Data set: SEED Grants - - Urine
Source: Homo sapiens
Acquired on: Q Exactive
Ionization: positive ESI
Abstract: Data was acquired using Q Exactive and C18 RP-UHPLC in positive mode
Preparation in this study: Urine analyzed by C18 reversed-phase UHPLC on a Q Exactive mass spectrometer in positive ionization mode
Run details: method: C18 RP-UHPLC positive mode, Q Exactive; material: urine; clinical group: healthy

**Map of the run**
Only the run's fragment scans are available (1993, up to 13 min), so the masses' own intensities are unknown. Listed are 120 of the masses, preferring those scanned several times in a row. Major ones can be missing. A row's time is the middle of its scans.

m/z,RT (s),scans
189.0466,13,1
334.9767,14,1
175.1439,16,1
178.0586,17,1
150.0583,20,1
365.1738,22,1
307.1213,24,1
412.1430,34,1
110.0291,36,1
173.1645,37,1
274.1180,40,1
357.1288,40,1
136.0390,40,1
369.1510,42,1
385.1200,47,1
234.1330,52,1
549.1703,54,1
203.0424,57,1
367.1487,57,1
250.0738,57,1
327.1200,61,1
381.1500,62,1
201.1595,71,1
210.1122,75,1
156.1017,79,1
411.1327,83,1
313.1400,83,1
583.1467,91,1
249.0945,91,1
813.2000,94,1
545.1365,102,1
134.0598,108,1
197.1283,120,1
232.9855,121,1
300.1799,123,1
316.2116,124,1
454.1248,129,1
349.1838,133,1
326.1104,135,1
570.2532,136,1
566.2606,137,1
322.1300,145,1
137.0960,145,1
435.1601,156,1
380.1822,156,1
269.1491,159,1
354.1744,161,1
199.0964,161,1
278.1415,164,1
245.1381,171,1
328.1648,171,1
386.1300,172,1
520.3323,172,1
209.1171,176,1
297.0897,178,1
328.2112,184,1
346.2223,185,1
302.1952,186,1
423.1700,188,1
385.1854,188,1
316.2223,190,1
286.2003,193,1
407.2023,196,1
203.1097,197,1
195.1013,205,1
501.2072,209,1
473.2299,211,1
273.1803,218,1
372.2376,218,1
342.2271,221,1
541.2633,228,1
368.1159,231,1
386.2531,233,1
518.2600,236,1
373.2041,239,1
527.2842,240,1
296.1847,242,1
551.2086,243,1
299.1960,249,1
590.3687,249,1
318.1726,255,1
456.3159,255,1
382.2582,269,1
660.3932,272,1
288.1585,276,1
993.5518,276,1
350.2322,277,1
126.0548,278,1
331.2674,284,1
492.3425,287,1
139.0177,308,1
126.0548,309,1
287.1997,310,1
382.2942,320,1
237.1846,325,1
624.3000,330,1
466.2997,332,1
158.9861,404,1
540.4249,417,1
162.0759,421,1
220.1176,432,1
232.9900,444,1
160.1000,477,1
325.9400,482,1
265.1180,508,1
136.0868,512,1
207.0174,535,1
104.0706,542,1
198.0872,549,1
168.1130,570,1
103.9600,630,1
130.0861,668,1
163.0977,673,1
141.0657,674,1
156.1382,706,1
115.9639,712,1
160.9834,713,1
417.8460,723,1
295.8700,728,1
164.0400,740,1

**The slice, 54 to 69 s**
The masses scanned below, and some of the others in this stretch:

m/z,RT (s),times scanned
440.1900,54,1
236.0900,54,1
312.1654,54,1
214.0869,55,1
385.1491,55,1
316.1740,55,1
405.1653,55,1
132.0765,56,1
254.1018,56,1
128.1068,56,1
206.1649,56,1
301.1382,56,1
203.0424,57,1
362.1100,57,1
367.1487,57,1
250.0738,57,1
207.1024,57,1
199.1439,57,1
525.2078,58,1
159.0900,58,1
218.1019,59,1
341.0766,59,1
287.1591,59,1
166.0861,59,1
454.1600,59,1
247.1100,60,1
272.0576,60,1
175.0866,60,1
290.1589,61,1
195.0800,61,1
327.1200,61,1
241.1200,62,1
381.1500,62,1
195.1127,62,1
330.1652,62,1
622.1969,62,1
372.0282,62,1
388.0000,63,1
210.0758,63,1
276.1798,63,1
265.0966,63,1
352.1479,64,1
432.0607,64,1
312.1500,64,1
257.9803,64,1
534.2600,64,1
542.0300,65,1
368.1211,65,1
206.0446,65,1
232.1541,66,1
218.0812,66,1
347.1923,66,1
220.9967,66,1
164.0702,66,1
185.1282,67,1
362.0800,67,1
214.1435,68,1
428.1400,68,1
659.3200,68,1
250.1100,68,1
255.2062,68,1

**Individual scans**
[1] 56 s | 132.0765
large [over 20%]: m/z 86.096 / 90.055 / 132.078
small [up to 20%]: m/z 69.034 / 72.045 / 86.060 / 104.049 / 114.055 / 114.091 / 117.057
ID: Likely Creatine, CN(CC(=O)O)C(=N)N or a close isomer (C4H9N3O2, [M+H]+). Likely class: Carboxylic acids and derivatives.
Annotated peaks: 132.078 = C4H10N3O2+ precursor | 90.055 = C3H8NO2+ (CH2N2 lost) | 72.045 = C3H6NO+ (CH4N2O lost)
Chance of each structure for C4H9N3O2 [M+H]+: Creatine, CN(CC(=O)O)C(=N)N (0.46) | not listed (0.54)

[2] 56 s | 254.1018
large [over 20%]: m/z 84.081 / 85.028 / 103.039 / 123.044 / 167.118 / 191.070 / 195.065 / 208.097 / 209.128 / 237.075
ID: Ion formula C12H16NO5+; adduct and structure open. Likely class: Carboxylic acids and derivatives.
Annotated peaks: 237.075 = C12H13O5+ (NH3 lost) | 208.097 = C11H14NO3+ (CH2O2 lost) | 195.065 = C10H11O4+ (C2H5NO lost) | 191.070 = C11H11O3+ (CH5NO2 lost) | 123.044 = C7H7O2+ | 103.039 = C4H7O3+ | 85.028 = C4H5O2+ | 84.081 = C5H10N+

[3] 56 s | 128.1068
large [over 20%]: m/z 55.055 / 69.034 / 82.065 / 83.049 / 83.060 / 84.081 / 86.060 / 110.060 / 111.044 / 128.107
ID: Ion formula C7H14NO+; adduct and structure open.
Annotated peaks: 128.107 = C7H14NO+ precursor | 86.060 = C4H8NO+ (C3H6 lost) | 84.081 = C5H10N+ (C2H4O lost) | 83.049 = C5H7O+ (C2H7N lost) | 82.065 = C5H8N+ (C2H6O lost) | 69.034 = C4H5O+ (C3H9N lost) | 55.055 = C4H7+ (C3H7NO lost)

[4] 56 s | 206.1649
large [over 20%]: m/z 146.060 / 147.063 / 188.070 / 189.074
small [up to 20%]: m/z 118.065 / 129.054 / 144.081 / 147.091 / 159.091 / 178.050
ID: Best ion formula, uncertain: C12H20N3+. This scan alone may not settle the call. Some main peaks are unassigned, so the spectrum may be mixed.

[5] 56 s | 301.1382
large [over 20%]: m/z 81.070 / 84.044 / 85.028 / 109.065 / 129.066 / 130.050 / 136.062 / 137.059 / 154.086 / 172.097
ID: Likely formula C13H20N2O6 ([M+H]+, ion C13H21N2O6+). Likely class: Carboxylic acids and derivatives.
Annotated peaks: 172.097 = C8H14NO3+ | 154.086 = C8H12NO2+ | 137.059 = C8H9O2+ | 130.050 = C5H8NO3+ | 129.066 = C5H9N2O2+ | 109.065 = C7H9O+ | 85.028 = C4H5O2+ | 84.044 = C4H6NO+ | 81.070 = C6H9+

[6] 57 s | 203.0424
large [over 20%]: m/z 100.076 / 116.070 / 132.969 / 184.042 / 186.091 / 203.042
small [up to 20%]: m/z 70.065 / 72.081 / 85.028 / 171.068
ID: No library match. No confident formula. Fragments with one fitting formula: 85.028 C4H5O2+.

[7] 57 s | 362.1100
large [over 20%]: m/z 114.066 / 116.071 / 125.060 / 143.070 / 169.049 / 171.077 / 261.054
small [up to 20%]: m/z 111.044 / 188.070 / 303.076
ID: Ion formula C14H20NO10+; adduct and structure open.
Annotated peaks: 188.070 = C11H10NO2+ | 169.049 = C8H9O4+ | 143.070 = C7H11O3+ | 125.060 = C7H9O2+ | 111.044 = C6H7O2+

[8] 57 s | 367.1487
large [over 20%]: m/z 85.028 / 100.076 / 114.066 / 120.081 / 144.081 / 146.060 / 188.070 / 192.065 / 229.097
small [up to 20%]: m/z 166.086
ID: Likely formula C17H22N2O7 ([M+H]+, ion C17H23N2O7+).
Annotated peaks: 229.097 = C13H13N2O2+ | 192.065 = C10H10NO3+ | 188.070 = C11H10NO2+ | 166.086 = C9H12NO2+ | 146.060 = C9H8NO+ | 144.081 = C10H10N+ | 120.081 = C8H10N+ | 100.076 = C5H10NO+ | 85.028 = C4H5O2+

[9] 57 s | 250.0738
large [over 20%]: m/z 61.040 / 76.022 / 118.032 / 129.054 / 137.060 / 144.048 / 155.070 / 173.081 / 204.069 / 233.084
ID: Likely formula C9H15NO5S ([M+H]+, ion C9H16NO5S+). Likely class: Carboxylic acids and derivatives.
Annotated peaks: 204.069 = C8H14NO3S+ (CH2O2 lost) | 173.081 = C8H13O4+ (CH3NOS lost) | 155.070 = C8H11O3+ (CH5NO2S lost) | 144.048 = C6H10NOS+ | 137.060 = C8H9O2+ | 129.054 = C6H9O3+ | 118.032 = C4H8NOS+ | 76.022 = C2H6NS+
Chance of each structure for C9H15NO5S [M+H]+: CC(=O)NC(CSCC(C)C(=O)O)C(=O)O (0.16) | 3-[(2R)-2-acetamido-2-carboxyethyl]sulfanylbutanoic acid, CC(=O)NC(CSC(C)CC(=O)O)C(=O)O (0.10) | not listed (0.74)

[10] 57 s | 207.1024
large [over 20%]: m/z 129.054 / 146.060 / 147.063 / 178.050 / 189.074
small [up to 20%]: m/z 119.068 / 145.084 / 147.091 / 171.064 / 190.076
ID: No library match. No confident formula. Fragments with one fitting formula: 129.054 C6H9O3+.

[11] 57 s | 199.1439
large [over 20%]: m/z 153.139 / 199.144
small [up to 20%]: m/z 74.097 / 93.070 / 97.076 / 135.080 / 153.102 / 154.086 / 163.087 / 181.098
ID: Ion formula C10H19N2O2+; adduct and structure open.
Annotated peaks: 199.144 = C10H19N2O2+ precursor | 154.086 = C8H12NO2+ (C2H7N lost) | 153.139 = C9H17N2+ (CH2O2 lost) | 153.102 = C8H13N2O+ (C2H6O lost) | 135.080 = C9H11O+ | 97.076 = C5H9N2+ | 93.070 = C7H9+ | 74.097 = C4H12N+

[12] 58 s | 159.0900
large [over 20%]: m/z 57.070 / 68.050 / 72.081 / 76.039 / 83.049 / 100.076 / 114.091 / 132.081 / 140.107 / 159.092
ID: Likely formula C10H10N2 ([M+H]+, ion C10H11N2+).

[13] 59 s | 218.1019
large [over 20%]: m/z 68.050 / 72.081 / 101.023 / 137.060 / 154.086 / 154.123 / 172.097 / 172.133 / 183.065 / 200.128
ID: [M+H]+ of C9H15NO5; best candidate, uncertain: 2-(3-carboxypropanoylamino)-3-methylbutanoic acid, CC(C)C(NC(=O)CCC(=O)O)C(=O)O. Likely class: Carboxylic acids and derivatives.
Annotated peaks: 183.065 = C9H11O4+ (H2O + NH3 lost) | 172.097 = C8H14NO3+ (CH2O2 lost) | 154.086 = C8H12NO2+ (CH2O2 + H2O lost) | 137.060 = C8H9O2+ | 101.023 = C4H5O3+ | 72.081 = C4H10N+ | 68.050 = C4H6N+
Chance of each structure for C9H15NO5 [M+H]+: 2-(3-carboxypropanoylamino)-3-methylbutanoic acid, CC(C)C(NC(=O)CCC(=O)O)C(=O)O (0.66) | N-(3-carboxypropanoyl)-norvaline, CCCC(NC(=O)CCC(=O)O)C(=O)O (0.04) | not listed (0.30)

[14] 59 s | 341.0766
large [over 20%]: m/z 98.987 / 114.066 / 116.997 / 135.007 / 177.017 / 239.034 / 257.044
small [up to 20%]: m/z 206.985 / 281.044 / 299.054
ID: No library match. No confident formula. Fragments with one fitting formula: 114.066 C4H8N3O+.

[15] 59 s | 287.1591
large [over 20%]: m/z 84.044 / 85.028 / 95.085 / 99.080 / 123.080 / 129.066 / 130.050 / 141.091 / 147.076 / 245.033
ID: Likely formula C13H22N2O5 ([M+H]+, ion C13H23N2O5+). Likely class: Carboxylic acids and derivatives.
Annotated peaks: 147.076 = C5H11N2O3+ | 141.091 = C8H13O2+ | 130.050 = C5H8NO3+ | 129.066 = C5H9N2O2+ | 123.080 = C8H11O+ | 99.080 = C6H11O+ | 95.085 = C7H11+ | 85.028 = C4H5O2+ | 84.044 = C4H6NO+

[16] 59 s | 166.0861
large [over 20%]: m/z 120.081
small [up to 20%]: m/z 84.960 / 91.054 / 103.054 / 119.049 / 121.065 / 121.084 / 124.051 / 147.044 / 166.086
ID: Ion formula C9H12NO2+; adduct and structure open.
Annotated peaks: 166.086 = C9H12NO2+ precursor | 120.081 = C8H10N+ (CH2O2 lost)

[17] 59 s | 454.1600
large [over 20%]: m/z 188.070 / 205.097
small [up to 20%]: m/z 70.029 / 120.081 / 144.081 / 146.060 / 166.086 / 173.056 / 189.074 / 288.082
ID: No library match. Ranked ion formulas (unconfirmed): C23H24N3O7+, score 0.72. The first would be C23H23N3O7 as [M+H]+. Under C23H24N3O7+: assigned ions: 205.097 C11H13N2O2+, 188.070 C11H10NO2+, 173.056 C6H9N2O4+, 166.086 C9H12NO2+, 146.060 C9H8NO+, 120.081 C8H10N+.

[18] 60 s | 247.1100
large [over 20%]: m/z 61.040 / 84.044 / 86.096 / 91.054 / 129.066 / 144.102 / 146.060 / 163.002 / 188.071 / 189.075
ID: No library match. No confident formula. Fragments with one fitting formula: 144.102 C7H14NO2+, 129.066 C5H9N2O2+, 91.054 C7H7+, 86.096 C5H12N+, 84.044 C4H6NO+.

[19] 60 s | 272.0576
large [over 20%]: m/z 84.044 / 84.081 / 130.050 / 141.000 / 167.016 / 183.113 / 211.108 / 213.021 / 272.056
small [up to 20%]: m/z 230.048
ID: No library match. Ranked ion formulas (unconfirmed): C11H14NO5S+, score 0.25. Precursor loses C2H2O to 230.048. Fragments with one fitting formula: 130.050 C5H8NO3+, 84.081 C5H10N+, 84.044 C4H6NO+.

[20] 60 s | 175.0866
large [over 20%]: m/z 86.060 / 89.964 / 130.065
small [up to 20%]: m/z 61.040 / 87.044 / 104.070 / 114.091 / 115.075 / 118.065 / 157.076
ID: Likely formula C10H10N2O ([M+H]+, ion C10H11N2O+).
Annotated peaks: 157.076 = C10H9N2+ (H2O lost) | 130.065 = C9H8N+ (CH3NO lost) | 118.065 = C8H8N+ (C2H3NO lost) | 86.060 = C4H8NO+ (C6H3N lost)
Chance of each structure for C10H10N2O [M+H]+: 2-amino-1-(1H-indol-3-yl)ethanone, NCC(=O)c1c[nH]c2ccccc12 (0.13) | N-(1H-indol-3-ylmethyl)formamide, O=CNCc1c[nH]c2ccccc12 (0.03) | not listed (0.84)

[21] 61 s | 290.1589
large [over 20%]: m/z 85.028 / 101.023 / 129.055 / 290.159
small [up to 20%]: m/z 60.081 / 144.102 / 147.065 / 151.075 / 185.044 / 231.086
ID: Level 3: CAR 6:1;O2 | C13H23NO6 | [M+H]+. Only the carbons, unsaturation and extra oxygens of the chain are known.
Annotated peaks: 290.159 = C13H24NO6+ precursor | 231.086 = C10H15O6+ (C3H9N lost) | 151.075 = C9H11O2+ | 147.065 = C6H11O4+ | 144.102 = C7H14NO2+ | 129.055 = C6H9O3+ | 101.023 = C4H5O3+ | 85.028 = C4H5O2+ | 60.081 = C3H10N+

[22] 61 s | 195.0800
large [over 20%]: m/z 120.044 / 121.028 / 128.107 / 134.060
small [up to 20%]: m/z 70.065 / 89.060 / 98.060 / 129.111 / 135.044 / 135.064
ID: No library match. No confident formula. Fragments with one fitting formula: 70.065 C4H8N+.

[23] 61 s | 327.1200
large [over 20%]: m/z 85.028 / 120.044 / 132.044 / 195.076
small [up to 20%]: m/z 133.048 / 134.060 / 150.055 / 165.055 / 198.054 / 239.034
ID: Likely formula C14H18N2O7 ([M+H]+, ion C14H19N2O7+).
Annotated peaks: 198.054 = C12H8NO2+ | 195.076 = C9H11N2O3+ | 165.055 = C9H9O3+ | 150.055 = C8H8NO2+ | 134.060 = C8H8NO+ | 132.044 = C8H6NO+ | 120.044 = C7H6NO+ | 85.028 = C4H5O2+

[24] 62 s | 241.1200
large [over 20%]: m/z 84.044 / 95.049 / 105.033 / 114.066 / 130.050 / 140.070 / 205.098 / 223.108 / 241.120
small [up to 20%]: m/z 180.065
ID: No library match. No confident formula. Fragments with one fitting formula: 130.050 C5H8NO3+, 95.049 C6H7O+, 84.044 C4H6NO+.

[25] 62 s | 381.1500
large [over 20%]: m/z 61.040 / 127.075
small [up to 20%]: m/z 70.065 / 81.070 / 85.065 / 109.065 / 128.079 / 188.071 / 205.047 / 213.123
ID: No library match. Ranked ion formulas (unconfirmed): C14H25N2O10+, score 0.81. The first would be C14H24N2O10 as [M+H]+. Under C14H25N2O10+: fragment formulas: 213.123 C10H17N2O3+, 188.071 C11H10NO2+, 127.075 C7H11O2+, 109.065 C7H9O+, 85.065 C5H9O+, 81.070 C6H9+, 70.065 C4H8N+.

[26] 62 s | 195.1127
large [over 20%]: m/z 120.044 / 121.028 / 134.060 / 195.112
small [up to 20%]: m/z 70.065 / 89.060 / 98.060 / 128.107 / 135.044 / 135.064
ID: Ion formula C10H15N2O2+; adduct and structure open.
Annotated peaks: 195.112 = C10H15N2O2+ precursor | 135.044 = C8H7O2+ (C2H8N2 lost) | 134.060 = C8H8NO+ (C2H7NO lost) | 128.107 = C7H14NO+ (C3HNO lost) | 121.028 = C7H5O2+ (C3H10N2 lost) | 120.044 = C7H6NO+ (C3H9NO lost) | 98.060 = C5H8NO+ (C5H7NO lost) | 70.065 = C4H8N+

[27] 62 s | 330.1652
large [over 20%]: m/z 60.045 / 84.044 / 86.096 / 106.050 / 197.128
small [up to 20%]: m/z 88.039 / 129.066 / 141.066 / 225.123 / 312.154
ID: Ion formula C14H24N3O6+; adduct and structure open.
Annotated peaks: 312.154 = C14H22N3O5+ (H2O lost) | 225.123 = C11H17N2O3+ | 197.128 = C10H17N2O2+ | 141.066 = C6H9N2O2+ | 129.066 = C5H9N2O2+ | 106.050 = C3H8NO3+ | 88.039 = C3H6NO2+ | 86.096 = C5H12N+ | 84.044 = C4H6NO+ | 60.045 = C2H6NO+
Chance of each structure: Glu-Leu-Ser, CC(C)CC(NC(=O)C(N)CCC(=O)O)C(=O)NC(CO)C(=O)O as [M+H-H2O]+ (0.12) | CC(C)CC(NC(=O)C1CCC(=O)N1)C(=O)NC(CO)C(=O)O as [M+H]+ (in silico) (0.07) | Glu-Ile-Ser, CCC(C)C(NC(=O)C(N)CCC(=O)O)C(=O)NC(CO)C(=O)O as [M+H-H2O]+ (0.04) | not listed (0.77)

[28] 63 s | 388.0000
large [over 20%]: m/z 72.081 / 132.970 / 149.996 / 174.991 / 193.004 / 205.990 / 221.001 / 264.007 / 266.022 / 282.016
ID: Probably not a sample metabolite as such: iron adduct ion, FeC18H10N3O4+.

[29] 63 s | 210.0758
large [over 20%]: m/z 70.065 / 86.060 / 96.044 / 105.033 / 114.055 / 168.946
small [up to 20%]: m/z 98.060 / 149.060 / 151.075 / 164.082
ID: Likely formula C10H11NO4 ([M+H]+, ion C10H12NO4+).
Annotated peaks: 151.075 = C9H11O2+ (CHNO2 lost) | 149.060 = C9H9O2+ (CH3NO2 lost) | 114.055 = C5H8NO2+ (C5H4O2 lost) | 105.033 = C7H5O+ | 98.060 = C5H8NO+ | 96.044 = C5H6NO+ | 86.060 = C4H8NO+ | 70.065 = C4H8N+

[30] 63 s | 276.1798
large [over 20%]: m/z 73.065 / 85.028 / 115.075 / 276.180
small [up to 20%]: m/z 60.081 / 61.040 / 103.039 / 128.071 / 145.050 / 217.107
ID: acylcarnitine; CAR 6:0;O; C13H25NO5; [M+H]+.
Annotated peaks: 276.180 = C13H26NO5+ precursor | 217.107 = C10H17O5+ (C3H9N lost) | 145.050 = C6H9O4+ | 128.071 = C6H10NO2+ | 115.075 = C6H11O2+ | 103.039 = C4H7O3+ | 85.028 = C4H5O2+ | 73.065 = C4H9O+ | 60.081 = C3H10N+

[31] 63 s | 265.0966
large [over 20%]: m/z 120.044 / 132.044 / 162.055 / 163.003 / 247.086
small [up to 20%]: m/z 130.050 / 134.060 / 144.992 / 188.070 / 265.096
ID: Likely formula C16H12N2O2 ([M+H]+, ion C16H13N2O2+).
Annotated peaks: 265.096 = C16H13N2O2+ precursor | 247.086 = C16H11N2O+ (H2O lost) | 188.070 = C11H10NO2+ (C5H3N lost) | 162.055 = C9H8NO2+ | 134.060 = C8H8NO+ | 132.044 = C8H6NO+ | 120.044 = C7H6NO+
Chance of each structure for C16H12N2O2 [M+H]+: 2-(3-oxo-1,2-dihydroindol-2-yl)-1,2-dihydroindol-3-one, O=C1c2ccccc2NC1C1Nc2ccccc2C1=O (0.29) | 3-(2-oxo-1,3-dihydroindol-3-yl)-1,3-dihydroindol-2-one, O=C1Nc2ccccc2C1C1C(=O)Nc2ccccc21 (0.05) | 1-(3-oxo-1,2-dihydroindol-2-yl)-2H-indol-3-one, O=C1CN(C2Nc3ccccc3C2=O)c2ccccc21 (0.04) | not listed (0.62)

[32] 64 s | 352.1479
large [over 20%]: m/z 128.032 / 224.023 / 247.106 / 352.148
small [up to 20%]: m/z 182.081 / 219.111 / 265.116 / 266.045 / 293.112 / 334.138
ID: Likely formula C14H23N3O6 ([M+Na]+, ion C14H23N3NaO6+).
Annotated peaks: 352.148 = C14H23N3NaO6+ precursor | 334.138 = C14H21N3NaO5+ (H2O lost) | 265.116 = C11H18N2NaO4+ (C3H5NO2 lost) | 247.106 = C11H16N2NaO3+ | 219.111 = C10H16N2NaO2+ | 182.081 = C9H12NO3+ | 128.032 = C3H7NNaO3+

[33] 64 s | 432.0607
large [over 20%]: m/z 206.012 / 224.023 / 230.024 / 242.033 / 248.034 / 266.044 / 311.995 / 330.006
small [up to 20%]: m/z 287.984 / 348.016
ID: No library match. No confident formula.

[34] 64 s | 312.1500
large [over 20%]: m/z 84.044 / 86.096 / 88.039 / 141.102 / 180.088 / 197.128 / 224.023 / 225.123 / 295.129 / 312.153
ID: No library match. No confident formula. Fragments with one fitting formula: 88.039 C3H6NO2+, 86.096 C5H12N+, 84.044 C4H6NO+.

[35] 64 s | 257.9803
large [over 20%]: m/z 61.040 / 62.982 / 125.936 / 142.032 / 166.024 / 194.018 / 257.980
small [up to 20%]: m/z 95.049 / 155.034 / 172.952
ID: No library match. No confident formula. Fragments with one fitting formula: 166.024 C6H4N3O3+.

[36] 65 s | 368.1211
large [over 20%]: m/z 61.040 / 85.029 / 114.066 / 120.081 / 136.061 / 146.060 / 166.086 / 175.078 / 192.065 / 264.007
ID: Appears at about the same time as scan 32, and the two masses fit one molecule, C14H23N3O6, as [M+Na]+ there and [M+K]+ here. So this ion is probably C14H23KN3O6+.
Annotated peaks: 192.065 = C10H10NO3+ | 166.086 = C9H12NO2+ | 146.060 = C9H8NO+ | 120.081 = C8H10N+ | 114.066 = C4H8N3O+ | 85.029 = C4H5O2+

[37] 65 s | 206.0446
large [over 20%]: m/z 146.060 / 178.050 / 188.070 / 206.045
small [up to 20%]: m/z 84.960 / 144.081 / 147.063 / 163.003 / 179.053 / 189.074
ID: Likely xanthurenic acid, O=C(O)c1cc(O)c2cccc(O)c2n1 (C10H7NO4, [M+H]+). Likely class: Quinolines and derivatives.
Annotated peaks: 206.045 = C10H8NO4+ precursor | 178.050 = C9H8NO3+ (CO lost)
Chance of each structure for C10H7NO4 [M+H]+: xanthurenic acid, O=C(O)c1cc(O)c2cccc(O)c2n1 (0.75) | not listed (0.25)

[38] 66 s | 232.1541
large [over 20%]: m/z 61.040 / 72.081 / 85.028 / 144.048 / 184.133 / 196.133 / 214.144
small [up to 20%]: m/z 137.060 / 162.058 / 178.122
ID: Ion formula C11H22NO4+; adduct and structure open.
Annotated peaks: 214.144 = C11H20NO3+ (H2O lost) | 196.133 = C11H18NO2+ (2 H2O lost) | 184.133 = C10H18NO2+ (CH4O2 lost) | 178.122 = C11H16NO+ (3 H2O lost) | 137.060 = C8H9O2+ | 85.028 = C4H5O2+ | 72.081 = C4H10N+

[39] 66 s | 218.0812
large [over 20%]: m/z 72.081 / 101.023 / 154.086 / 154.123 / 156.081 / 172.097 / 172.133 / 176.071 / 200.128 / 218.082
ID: Best ion formula, uncertain: C12H12NO3+. The call may need more than this one scan.

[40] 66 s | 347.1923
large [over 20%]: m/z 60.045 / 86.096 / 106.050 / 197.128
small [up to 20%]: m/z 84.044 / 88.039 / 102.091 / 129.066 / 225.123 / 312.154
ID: Comes out with scan 32, and the two masses fit one molecule, C14H23N3O6, as [M+Na]+ there and [M+NH4]+ here. That would make the ion C14H27N4O6+.
Annotated peaks: 312.154 = C14H22N3O5+ (H2O + NH3 lost) | 225.123 = C11H17N2O3+ | 197.128 = C10H17N2O2+ | 129.066 = C5H9N2O2+ | 106.050 = C3H8NO3+ | 102.091 = C5H12NO+ | 88.039 = C3H6NO2+ | 86.096 = C5H12N+ | 84.044 = C4H6NO+ | 60.045 = C2H6NO+
Chance of each structure: Gln-Ile-Ser, CCC(C)C(NC(=O)C(N)CCC(N)=O)C(=O)NC(CO)C(=O)O as [M+H]+ (0.05) | Gln-Leu-Ser, CC(C)CC(NC(=O)C(N)CCC(N)=O)C(=O)NC(CO)C(=O)O as [M+H]+ (0.05) | CC(C)CC(NC(=O)C1CCC(=O)N1)C(=O)NC(CO)C(=O)O as [M+NH4]+ (in silico) (0.04) | not listed (0.86)

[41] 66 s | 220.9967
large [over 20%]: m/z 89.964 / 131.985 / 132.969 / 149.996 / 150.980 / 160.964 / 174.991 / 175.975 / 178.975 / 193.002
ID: Likely inorganic or metal-containing ion.

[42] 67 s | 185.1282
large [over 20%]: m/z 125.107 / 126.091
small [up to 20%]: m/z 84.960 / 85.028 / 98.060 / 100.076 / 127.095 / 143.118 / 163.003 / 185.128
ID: Ion formula C9H17N2O2+; adduct and structure open.
Annotated peaks: 185.128 = C9H17N2O2+ precursor | 143.118 = C7H15N2O+ (C2H2O lost) | 126.091 = C7H12NO+ (C2H5NO lost) | 125.107 = C7H13N2+ (C2H4O2 lost) | 100.076 = C5H10NO+ (C4H7NO lost) | 98.060 = C5H8NO+ (C4H9NO lost) | 85.028 = C4H5O2+

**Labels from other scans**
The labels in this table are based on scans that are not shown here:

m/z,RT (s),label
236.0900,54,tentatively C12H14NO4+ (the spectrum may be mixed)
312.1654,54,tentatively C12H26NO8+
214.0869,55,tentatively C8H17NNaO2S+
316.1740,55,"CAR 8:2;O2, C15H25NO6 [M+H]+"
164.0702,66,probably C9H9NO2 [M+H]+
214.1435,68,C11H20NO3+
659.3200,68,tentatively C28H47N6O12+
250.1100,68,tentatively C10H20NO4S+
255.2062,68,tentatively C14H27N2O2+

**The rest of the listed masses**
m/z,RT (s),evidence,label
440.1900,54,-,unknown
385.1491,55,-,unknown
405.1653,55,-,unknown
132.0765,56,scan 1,"likely Creatine or an isomer, C4H9N3O2 [M+H]+"
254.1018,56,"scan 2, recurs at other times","C12H16NO5+ (perhaps background, or a peak's tail)"
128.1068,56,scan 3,C7H14NO+
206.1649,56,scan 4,tentatively C12H20N3+ (the spectrum may be mixed)
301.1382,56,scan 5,probably C13H20N2O6 [M+H]+
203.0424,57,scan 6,unknown
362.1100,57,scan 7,C14H20NO10+
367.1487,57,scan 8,probably C17H22N2O7 [M+H]+
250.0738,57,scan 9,probably C9H15NO5S [M+H]+
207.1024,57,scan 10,unknown
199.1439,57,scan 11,C10H19N2O2+
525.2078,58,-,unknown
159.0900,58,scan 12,probably C10H10N2 [M+H]+
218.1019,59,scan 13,"tentatively 2-(3-carboxypropanoylamino)-3-methylbutanoic acid, C9H15NO5 [M+H]+"
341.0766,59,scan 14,unknown
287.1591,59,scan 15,probably C13H22N2O5 [M+H]+
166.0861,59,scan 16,C9H12NO2+
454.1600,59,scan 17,unknown
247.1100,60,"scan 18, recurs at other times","unknown (perhaps background, or a peak's tail)"
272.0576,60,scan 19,unknown
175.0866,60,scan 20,probably C10H10N2O [M+H]+
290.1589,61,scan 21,"CAR 6:1;O2, C13H23NO6 [M+H]+"
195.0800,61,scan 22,unknown
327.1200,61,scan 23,probably C14H18N2O7 [M+H]+
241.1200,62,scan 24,unknown
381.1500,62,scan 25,unknown
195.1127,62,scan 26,C10H15N2O2+
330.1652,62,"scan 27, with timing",probably [M+H]+ of the molecule that gives 347.1923 (C14H23N3O6)
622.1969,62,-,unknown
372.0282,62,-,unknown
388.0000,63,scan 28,probably an iron adduct ion
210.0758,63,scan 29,probably C10H11NO4 [M+H]+
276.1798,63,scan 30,"CAR 6:0;O, C13H25NO5 [M+H]+"
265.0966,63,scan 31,probably C16H12N2O2 [M+H]+
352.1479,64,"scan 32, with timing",probably [M+Na]+ of the molecule that gives 347.1923 (C14H23N3O6)
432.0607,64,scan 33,unknown
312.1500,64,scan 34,unknown
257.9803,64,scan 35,unknown
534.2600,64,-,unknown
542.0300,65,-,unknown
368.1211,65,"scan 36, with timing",probably [M+K]+ of the molecule that gives 347.1923 (C14H23N3O6)
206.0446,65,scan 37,"likely xanthurenic acid, C10H7NO4 [M+H]+"
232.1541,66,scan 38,C11H22NO4+
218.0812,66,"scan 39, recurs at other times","tentatively C12H12NO3+ (perhaps background, or a peak's tail)"
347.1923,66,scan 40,probably C14H23N3O6 [M+NH4]+
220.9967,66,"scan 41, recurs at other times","probably an inorganic or metal-containing ion (perhaps background, or a peak's tail)"
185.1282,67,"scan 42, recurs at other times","C9H17N2O2+ (perhaps background, or a peak's tail)"
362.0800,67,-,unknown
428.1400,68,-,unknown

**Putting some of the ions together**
- At 66 s, 4 masses probably come from one molecule, C14H23N3O6: 347.1923 [M+NH4]+, 330.1652 [M+H]+, 352.1479 [M+Na]+ and 368.1211 [M+K]+.